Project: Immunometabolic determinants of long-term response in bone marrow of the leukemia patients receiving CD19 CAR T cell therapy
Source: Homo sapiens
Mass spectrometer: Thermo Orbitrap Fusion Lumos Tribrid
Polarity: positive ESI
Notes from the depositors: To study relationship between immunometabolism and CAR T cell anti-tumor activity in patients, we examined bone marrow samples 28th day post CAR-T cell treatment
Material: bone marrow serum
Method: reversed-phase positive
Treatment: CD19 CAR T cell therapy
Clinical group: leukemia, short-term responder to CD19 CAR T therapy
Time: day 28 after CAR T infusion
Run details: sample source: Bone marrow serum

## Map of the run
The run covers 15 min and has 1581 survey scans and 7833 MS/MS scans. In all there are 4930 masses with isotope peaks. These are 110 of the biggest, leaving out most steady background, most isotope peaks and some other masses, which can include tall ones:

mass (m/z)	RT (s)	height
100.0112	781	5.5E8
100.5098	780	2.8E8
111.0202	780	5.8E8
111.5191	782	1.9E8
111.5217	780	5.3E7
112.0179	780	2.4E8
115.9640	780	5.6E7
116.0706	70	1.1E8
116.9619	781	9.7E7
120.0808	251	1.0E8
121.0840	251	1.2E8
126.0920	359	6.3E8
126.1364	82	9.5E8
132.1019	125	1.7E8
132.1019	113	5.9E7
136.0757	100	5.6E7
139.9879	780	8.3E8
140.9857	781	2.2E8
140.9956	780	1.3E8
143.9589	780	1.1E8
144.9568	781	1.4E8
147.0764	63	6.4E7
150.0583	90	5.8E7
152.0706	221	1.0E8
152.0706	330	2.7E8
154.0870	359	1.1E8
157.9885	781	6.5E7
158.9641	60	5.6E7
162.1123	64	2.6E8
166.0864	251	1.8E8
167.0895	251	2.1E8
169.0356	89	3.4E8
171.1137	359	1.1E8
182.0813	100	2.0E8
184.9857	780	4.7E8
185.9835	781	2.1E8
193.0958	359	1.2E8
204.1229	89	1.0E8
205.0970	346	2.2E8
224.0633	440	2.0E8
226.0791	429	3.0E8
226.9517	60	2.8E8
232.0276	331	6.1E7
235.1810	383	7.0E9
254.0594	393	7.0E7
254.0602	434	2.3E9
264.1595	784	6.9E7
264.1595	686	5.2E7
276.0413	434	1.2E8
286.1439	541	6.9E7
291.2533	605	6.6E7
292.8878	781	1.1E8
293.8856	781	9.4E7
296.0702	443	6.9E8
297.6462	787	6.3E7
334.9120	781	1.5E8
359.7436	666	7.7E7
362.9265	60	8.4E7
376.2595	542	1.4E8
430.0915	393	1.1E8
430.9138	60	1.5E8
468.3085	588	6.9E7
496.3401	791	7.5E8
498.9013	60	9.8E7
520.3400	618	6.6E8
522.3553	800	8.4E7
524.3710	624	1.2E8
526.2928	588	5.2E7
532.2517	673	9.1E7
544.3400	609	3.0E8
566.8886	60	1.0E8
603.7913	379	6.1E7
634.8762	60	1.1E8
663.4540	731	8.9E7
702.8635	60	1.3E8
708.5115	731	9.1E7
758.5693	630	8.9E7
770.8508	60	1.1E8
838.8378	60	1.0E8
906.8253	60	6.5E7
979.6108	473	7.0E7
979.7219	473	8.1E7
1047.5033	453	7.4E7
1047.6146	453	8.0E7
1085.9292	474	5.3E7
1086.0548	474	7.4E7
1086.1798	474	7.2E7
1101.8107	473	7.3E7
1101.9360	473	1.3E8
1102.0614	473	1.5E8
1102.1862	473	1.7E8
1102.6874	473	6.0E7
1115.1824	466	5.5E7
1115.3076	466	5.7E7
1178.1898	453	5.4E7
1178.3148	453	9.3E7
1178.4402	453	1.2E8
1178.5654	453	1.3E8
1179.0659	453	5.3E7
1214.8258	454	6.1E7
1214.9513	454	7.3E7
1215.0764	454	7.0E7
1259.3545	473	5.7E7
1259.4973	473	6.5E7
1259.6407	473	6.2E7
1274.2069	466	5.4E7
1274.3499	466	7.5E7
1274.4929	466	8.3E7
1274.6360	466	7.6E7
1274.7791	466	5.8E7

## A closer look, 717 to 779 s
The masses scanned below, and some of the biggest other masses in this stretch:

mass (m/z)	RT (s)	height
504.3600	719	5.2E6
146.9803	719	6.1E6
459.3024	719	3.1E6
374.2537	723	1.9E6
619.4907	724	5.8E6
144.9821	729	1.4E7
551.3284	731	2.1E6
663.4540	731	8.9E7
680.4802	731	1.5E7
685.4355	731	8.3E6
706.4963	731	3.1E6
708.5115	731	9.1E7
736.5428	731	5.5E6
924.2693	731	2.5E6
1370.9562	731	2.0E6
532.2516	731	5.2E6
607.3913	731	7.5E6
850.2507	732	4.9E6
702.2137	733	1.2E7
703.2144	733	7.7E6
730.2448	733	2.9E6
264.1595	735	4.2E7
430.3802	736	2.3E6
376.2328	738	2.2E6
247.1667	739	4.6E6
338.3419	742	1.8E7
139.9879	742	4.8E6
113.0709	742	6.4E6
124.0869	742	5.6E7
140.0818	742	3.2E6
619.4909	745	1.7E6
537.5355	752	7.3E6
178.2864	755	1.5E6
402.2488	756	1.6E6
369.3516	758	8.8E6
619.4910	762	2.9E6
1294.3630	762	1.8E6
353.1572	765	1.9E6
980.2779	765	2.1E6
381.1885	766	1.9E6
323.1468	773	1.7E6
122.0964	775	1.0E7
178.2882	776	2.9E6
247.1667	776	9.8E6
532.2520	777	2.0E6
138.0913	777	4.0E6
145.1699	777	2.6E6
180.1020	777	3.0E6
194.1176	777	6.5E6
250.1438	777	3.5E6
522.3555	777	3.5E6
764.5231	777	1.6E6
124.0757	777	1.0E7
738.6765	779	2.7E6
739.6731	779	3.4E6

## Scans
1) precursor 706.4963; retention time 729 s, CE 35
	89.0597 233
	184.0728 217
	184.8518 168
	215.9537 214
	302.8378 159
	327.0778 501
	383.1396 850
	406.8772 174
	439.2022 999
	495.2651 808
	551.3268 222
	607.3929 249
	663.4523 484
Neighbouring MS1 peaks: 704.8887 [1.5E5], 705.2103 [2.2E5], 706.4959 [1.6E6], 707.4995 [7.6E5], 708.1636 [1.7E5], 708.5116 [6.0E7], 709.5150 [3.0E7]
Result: By mass alone: 89.0597 C4H9O2+. Formula candidates: C44H69NO4P+, score 0.40.

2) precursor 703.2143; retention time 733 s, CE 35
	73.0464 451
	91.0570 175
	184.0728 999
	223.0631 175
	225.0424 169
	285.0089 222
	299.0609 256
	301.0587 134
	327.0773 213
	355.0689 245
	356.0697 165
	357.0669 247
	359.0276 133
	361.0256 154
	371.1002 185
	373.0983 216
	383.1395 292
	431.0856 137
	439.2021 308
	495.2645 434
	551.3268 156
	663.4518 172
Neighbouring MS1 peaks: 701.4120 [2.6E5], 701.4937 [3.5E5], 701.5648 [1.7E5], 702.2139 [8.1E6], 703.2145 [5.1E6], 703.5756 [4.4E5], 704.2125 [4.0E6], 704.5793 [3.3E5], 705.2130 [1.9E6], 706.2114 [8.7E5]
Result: Unassigned.

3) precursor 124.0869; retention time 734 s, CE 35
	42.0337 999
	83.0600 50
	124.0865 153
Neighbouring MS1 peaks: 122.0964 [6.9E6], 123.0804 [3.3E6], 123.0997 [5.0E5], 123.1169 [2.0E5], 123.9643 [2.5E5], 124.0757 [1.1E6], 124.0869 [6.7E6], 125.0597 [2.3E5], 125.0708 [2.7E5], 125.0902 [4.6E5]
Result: Ion C6H10N3+, likely [M+H]+ of C6H9N3; structure open.
Annotated peaks: 124.0865 = C6H10N3+ precursor | 83.0600 = C4H7N2+ | 42.0337 = C2H4N+

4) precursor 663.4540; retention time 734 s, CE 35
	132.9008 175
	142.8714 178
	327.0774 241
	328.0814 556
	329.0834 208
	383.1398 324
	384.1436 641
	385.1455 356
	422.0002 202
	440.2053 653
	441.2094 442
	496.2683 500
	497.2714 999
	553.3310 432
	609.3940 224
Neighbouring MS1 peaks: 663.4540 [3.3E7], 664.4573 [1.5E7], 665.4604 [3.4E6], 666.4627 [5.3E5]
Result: Ion C42H64O4P+, likely [M+H]+ of C42H63O4P; structure open. Some main peaks are unassigned, so the spectrum may be mixed.

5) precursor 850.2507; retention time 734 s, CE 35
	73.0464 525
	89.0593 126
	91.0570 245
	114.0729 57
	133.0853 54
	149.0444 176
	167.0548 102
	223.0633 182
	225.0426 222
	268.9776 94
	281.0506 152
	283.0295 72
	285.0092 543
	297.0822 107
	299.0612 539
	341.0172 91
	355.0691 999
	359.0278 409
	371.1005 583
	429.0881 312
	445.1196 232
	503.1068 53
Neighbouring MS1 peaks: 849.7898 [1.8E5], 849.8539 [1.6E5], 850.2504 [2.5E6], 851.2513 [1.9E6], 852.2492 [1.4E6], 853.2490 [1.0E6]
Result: By mass alone: 149.0444 C5H9O5+, 133.0853 C6H13O3+, 89.0593 C4H9O2+.

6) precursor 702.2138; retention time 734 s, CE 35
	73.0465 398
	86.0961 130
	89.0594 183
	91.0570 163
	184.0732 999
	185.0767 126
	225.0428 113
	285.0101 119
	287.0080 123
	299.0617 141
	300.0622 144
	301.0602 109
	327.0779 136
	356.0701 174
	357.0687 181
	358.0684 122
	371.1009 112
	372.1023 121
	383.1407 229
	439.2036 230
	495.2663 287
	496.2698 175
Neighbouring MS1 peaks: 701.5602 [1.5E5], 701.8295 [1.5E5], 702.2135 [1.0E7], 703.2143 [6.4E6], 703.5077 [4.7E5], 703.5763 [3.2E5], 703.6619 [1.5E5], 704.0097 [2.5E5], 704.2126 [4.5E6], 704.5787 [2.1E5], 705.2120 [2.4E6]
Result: Reads as siloxane background ion. This scan alone may not settle the call.

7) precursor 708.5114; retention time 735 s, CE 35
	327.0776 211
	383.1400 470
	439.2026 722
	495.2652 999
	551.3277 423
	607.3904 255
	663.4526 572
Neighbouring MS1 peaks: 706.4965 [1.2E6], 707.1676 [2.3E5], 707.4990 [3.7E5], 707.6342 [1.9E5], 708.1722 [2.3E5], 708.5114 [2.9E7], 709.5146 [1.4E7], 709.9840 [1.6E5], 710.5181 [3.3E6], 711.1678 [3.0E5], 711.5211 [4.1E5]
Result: Precursor loses C2H7N to 663.4526. Formula candidates: C44H71NO4P+, score 0.35.

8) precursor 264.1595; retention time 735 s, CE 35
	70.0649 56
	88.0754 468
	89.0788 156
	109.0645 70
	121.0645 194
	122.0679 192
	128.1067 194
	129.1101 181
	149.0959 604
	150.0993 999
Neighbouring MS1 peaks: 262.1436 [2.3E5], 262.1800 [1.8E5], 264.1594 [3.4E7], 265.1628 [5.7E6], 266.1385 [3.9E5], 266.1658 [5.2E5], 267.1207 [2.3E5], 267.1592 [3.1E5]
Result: Ion C15H22NO3+, likely [M+H]+ of C15H21NO3; structure open. Some main peaks are unassigned, so the spectrum may be mixed.

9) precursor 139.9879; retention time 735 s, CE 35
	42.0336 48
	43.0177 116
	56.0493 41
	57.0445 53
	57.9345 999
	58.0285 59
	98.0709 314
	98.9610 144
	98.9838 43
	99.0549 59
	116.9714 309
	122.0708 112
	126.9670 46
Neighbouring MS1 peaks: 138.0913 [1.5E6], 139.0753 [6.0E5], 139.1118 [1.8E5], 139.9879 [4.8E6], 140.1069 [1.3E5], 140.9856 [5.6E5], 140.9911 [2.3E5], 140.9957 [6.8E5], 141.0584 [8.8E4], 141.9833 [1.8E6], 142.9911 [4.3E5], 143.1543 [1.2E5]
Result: Reads as inorganic or metal-containing ion.

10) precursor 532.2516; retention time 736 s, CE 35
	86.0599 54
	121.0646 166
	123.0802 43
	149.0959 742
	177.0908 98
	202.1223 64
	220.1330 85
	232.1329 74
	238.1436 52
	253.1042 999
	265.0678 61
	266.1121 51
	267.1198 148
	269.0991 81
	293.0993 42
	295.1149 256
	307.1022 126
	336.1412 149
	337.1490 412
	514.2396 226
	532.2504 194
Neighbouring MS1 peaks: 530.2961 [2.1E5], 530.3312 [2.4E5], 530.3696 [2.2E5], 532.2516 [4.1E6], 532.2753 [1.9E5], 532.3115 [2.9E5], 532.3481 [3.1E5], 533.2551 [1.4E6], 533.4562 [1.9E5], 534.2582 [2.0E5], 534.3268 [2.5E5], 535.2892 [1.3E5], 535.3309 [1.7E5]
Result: Precursor loses H2O to 514.2396. Formula candidates: C26H39NNaO9+, score 0.84. The first would be C26H39NO9 as [M+Na]+. If C26H39NNaO9+: fragments: 514.2396 C26H37NNaO8+, 337.1490 C14H25O9+, 336.1412 C15H23NNaO6+, 307.1022 C12H19O9+, 295.1149 C13H20NaO6+, 293.0993 C13H18NaO6+, 269.0991 C11H18NaO6+, 267.1198 C12H20NaO5+, 265.0678 C11H14NaO6+, 253.1042 C11H18NaO5+, 238.1436 C13H20NO3+, 232.1329 C14H18NO2+, 220.1330 C13H18NO2+, 202.1223 C13H16NO+, 177.0908 C11H13O2+, 149.0959 C10H13O+, 123.0802 C8H11O+, 121.0646 C8H9O+, 86.0599 C4H8NO+.

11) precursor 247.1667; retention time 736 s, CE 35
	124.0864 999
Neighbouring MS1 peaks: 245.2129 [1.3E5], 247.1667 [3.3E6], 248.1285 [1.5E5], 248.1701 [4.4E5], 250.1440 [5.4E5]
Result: Best ion formula, uncertain: C12H19N6+.
Annotated peaks: 124.0864 = C6H10N3+

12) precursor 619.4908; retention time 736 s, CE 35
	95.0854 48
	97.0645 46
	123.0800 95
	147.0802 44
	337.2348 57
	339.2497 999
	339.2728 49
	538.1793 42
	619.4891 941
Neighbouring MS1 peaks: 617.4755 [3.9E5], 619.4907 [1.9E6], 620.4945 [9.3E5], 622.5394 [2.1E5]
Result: Best ion formula, uncertain: C36H68NaO6+.
Annotated peaks: 619.4891 = C36H68NaO6+ precursor | 339.2497 = C18H36NaO4+ | 337.2348 = C18H34NaO4+ | 147.0802 = C10H11O+ | 123.0800 = C8H11O+ | 97.0645 = C6H9O+ | 95.0854 = C7H11+

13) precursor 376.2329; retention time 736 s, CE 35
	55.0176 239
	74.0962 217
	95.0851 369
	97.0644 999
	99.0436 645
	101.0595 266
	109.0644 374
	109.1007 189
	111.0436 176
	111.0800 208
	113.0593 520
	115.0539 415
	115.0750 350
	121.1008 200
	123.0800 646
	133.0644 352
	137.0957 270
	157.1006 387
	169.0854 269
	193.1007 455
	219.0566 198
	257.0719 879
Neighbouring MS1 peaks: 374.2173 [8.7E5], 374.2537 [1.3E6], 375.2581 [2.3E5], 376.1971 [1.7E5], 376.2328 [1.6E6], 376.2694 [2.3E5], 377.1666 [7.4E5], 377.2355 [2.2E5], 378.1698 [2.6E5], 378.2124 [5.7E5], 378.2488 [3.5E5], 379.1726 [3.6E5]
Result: Best ion formula, uncertain: C18H34NO7+.
Annotated peaks: 193.1007 = C15H13+ | 169.0854 = C9H13O3+ | 157.1006 = C12H13+ | 137.0957 = C9H13O+ | 133.0644 = C9H9O+ | 123.0800 = C8H11O+ | 121.1008 = C9H13+ | 115.0750 = C6H11O2+ | 115.0539 = C9H7+ | 113.0593 = C6H9O2+ | 111.0800 = C7H11O+ | 111.0436 = C6H7O2+ | 109.1007 = C8H13+ | 109.0644 = C7H9O+ | 101.0595 = C5H9O2+ | 99.0436 = C5H7O2+ | 97.0644 = C6H9O+ | 95.0851 = C7H11+ | 55.0176 = C3H3O+

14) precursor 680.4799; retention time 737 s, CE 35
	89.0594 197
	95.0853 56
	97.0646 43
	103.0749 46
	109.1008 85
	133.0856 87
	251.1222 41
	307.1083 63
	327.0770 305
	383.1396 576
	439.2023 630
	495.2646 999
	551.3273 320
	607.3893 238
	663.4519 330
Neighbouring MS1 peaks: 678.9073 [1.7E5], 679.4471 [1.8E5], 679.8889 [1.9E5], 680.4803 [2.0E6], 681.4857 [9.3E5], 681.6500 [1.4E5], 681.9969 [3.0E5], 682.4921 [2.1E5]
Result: Elutes with scan 4, and the two masses fit one molecule, C42H63O4P, as [M+H]+ there and [M+NH4]+ here. Tentatively Tris(2,4-di-tert-butylphenyl)phosphate, CC(C)(C)c1ccc(OP(=O)(Oc2ccc(C(C)(C)C)cc2C(C)(C)C)Oc2ccc(C(C)(C)C)cc2C(C)(C)C)c(C(C)(C)C)c1 (C42H63O4P, [M+NH4]+).
Annotated peaks: 663.4519 = C42H64O4P+ | 607.3893 = C38H56O4P+ | 551.3273 = C34H48O4P+ | 495.2646 = C30H40O4P+ | 439.2023 = C26H32O4P+ | 383.1396 = C22H24O4P+ | 327.0770 = C18H16O4P+ | 307.1083 = C16H20O4P+ | 109.1008 = C8H13+ | 97.0646 = C6H9O+ | 95.0853 = C7H11+
Chance of each structure for C42H63O4P [M+NH4]+: Tris(2,4-di-tert-butylphenyl)phosphate, CC(C)(C)c1ccc(OP(=O)(Oc2ccc(C(C)(C)C)cc2C(C)(C)C)Oc2ccc(C(C)(C)C)cc2C(C)(C)C)c(C(C)(C)C)c1: 67% | something else: 33%

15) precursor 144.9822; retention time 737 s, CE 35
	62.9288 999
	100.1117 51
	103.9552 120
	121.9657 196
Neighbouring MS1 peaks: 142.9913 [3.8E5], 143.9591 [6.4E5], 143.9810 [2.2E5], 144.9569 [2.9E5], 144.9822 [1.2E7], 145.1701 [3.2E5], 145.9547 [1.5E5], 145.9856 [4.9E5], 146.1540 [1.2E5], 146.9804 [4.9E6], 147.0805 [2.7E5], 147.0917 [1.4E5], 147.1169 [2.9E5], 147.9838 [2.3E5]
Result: Reads as inorganic or metal-containing ion.

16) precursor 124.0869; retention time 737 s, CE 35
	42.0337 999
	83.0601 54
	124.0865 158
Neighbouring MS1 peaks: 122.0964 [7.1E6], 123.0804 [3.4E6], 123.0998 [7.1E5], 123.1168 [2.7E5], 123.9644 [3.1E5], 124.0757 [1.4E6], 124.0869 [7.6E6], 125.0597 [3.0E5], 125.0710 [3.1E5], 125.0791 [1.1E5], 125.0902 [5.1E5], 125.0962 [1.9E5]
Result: Ion C6H10N3+, likely [M+H]+ of C6H9N3; structure open.
Annotated peaks: 124.0865 = C6H10N3+ precursor | 83.0601 = C4H7N2+ | 42.0337 = C2H4N+

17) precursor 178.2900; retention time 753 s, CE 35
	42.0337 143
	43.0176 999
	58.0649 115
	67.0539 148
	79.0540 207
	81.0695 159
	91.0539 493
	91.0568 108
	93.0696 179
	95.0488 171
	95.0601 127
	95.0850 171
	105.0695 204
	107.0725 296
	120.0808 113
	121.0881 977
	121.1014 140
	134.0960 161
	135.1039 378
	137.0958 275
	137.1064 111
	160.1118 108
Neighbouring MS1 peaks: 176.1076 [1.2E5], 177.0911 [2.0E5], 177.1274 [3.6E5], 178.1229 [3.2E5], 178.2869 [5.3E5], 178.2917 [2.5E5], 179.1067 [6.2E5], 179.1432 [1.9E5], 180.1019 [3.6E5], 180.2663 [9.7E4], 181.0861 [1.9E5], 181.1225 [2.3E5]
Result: Unknown. The spectrum may be mixed.

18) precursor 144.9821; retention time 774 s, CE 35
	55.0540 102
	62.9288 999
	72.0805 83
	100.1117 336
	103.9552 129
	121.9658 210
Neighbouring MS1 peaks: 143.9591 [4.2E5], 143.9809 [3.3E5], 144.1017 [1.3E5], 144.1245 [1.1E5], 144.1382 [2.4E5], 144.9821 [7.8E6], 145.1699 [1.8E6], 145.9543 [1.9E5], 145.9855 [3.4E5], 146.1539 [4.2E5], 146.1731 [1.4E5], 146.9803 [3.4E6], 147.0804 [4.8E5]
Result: Reads as inorganic or metal-containing ion.

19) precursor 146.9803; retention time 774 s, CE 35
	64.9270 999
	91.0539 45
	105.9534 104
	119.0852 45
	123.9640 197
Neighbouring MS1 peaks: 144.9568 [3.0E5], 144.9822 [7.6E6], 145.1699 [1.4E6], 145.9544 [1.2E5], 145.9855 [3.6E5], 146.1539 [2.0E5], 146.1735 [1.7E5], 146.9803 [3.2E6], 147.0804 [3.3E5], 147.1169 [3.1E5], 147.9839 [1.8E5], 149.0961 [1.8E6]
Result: Reads as inorganic or metal-containing ion. This scan alone may not settle the call.

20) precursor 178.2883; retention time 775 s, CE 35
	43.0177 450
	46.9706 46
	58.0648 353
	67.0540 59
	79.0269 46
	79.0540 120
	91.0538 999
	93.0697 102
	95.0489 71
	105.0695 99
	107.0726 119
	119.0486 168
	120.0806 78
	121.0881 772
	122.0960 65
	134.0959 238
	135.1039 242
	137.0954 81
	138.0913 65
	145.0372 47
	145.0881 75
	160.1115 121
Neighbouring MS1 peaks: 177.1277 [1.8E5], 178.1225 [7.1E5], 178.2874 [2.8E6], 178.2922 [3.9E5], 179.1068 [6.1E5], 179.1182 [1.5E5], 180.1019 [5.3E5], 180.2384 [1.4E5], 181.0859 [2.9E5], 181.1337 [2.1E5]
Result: Unassigned.

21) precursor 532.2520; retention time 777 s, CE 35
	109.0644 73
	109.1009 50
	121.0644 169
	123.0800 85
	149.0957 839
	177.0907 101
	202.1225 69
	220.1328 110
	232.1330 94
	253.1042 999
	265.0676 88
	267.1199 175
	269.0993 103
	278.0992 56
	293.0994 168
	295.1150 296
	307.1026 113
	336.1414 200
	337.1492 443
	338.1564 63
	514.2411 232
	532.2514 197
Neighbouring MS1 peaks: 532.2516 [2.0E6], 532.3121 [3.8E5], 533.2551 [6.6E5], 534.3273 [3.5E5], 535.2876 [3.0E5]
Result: Formula candidates: C26H39NNaO9+, score 0.86. The first would be C26H39NO9 as [M+Na]+. If C26H39NNaO9+: fragments: 338.1564 C15H25NNaO6+, 337.1492 C14H25O9+, 336.1414 C15H23NNaO6+, 295.1150 C13H20NaO6+, 293.0994 C13H18NaO6+, 278.0992 C12H17NNaO5+, 269.0993 C11H18NaO6+, 267.1199 C12H20NaO5+, 265.0676 C11H14NaO6+, 253.1042 C11H18NaO5+, 232.1330 C14H18NO2+, 220.1328 C13H18NO2+, 202.1225 C13H16NO+, 177.0907 C11H13O2+, 149.0957 C10H13O+, 123.0800 C8H11O+, 121.0644 C8H9O+, 109.1009 C8H13+, 109.0644 C7H9O+.

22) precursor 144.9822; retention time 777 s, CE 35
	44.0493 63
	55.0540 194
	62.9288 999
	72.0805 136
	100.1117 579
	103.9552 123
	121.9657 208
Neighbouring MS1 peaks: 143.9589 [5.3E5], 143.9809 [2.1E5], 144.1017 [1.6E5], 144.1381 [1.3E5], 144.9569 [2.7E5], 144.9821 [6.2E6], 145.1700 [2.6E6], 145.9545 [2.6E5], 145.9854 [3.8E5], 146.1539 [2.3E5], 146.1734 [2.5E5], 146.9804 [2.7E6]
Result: Reads as inorganic or metal-containing ion. This scan alone may not settle the call.

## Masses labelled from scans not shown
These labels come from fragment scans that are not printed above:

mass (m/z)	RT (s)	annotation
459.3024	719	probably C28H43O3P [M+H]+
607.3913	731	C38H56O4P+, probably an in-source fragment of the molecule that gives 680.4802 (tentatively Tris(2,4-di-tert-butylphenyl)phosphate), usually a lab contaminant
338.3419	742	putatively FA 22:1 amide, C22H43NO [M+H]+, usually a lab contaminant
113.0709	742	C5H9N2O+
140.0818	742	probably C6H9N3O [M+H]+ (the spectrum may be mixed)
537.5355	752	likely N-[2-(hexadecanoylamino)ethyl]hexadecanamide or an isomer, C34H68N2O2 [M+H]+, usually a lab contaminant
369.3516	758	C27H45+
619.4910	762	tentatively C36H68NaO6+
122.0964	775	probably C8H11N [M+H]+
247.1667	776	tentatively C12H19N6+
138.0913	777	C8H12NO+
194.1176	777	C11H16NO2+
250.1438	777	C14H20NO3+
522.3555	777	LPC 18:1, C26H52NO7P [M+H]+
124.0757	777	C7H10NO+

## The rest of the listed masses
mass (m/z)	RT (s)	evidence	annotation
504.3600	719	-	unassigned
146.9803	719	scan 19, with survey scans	probably an isotope peak of 144.9821
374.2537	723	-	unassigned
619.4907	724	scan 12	tentatively C36H68NaO6+
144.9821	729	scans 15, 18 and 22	probably an inorganic or metal-containing ion
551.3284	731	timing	probably an in-source fragment of the molecule that gives 680.4802 (tentatively Tris(2,4-di-tert-butylphenyl)phosphate), usually a lab contaminant
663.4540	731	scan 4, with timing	probably [M+H]+ of the molecule that gives 680.4802 (tentatively Tris(2,4-di-tert-butylphenyl)phosphate), usually a lab contaminant
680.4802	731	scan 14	tentatively Tris(2,4-di-tert-butylphenyl)phosphate, C42H63O4P [M+NH4]+, usually a lab contaminant
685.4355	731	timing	probably [M+Na]+ of the molecule that gives 680.4802 (tentatively Tris(2,4-di-tert-butylphenyl)phosphate), usually a lab contaminant
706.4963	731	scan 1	unassigned
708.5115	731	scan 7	unassigned
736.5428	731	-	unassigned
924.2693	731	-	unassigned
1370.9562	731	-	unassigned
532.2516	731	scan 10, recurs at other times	unassigned (perhaps background, or a peak's tail)
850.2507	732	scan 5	unassigned
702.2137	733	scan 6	probably a siloxane background ion
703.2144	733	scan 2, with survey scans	probably an isotope peak of 702.2137
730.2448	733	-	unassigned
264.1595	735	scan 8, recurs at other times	probably C15H21NO3 [M+H]+ (the spectrum may be mixed) (perhaps background, or a peak's tail)
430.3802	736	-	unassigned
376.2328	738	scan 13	tentatively C18H34NO7+
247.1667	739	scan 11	tentatively C12H19N6+
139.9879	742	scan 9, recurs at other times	probably an inorganic or metal-containing ion (perhaps background, or a peak's tail)
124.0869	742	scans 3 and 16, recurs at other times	probably C6H9N3 [M+H]+ (perhaps background, or a peak's tail)
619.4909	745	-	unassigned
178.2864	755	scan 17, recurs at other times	unassigned (perhaps background, or a peak's tail)
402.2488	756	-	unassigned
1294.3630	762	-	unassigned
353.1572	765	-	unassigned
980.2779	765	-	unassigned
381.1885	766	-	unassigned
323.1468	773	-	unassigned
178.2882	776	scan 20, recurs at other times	unassigned (perhaps background, or a peak's tail)
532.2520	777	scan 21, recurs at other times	unassigned (perhaps background, or a peak's tail)
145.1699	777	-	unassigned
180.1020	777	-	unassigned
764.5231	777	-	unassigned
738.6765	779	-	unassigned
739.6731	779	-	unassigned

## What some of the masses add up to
- At 731 s, 5 masses probably come from one molecule, tentatively Tris(2,4-di-tert-butylphenyl)phosphate (C42H63O4P), usually a lab contaminant: 680.4802 [M+NH4]+, 663.4540 [M+H]+, 685.4355 [M+Na]+, 551.3284 fragment and 607.3913 fragment.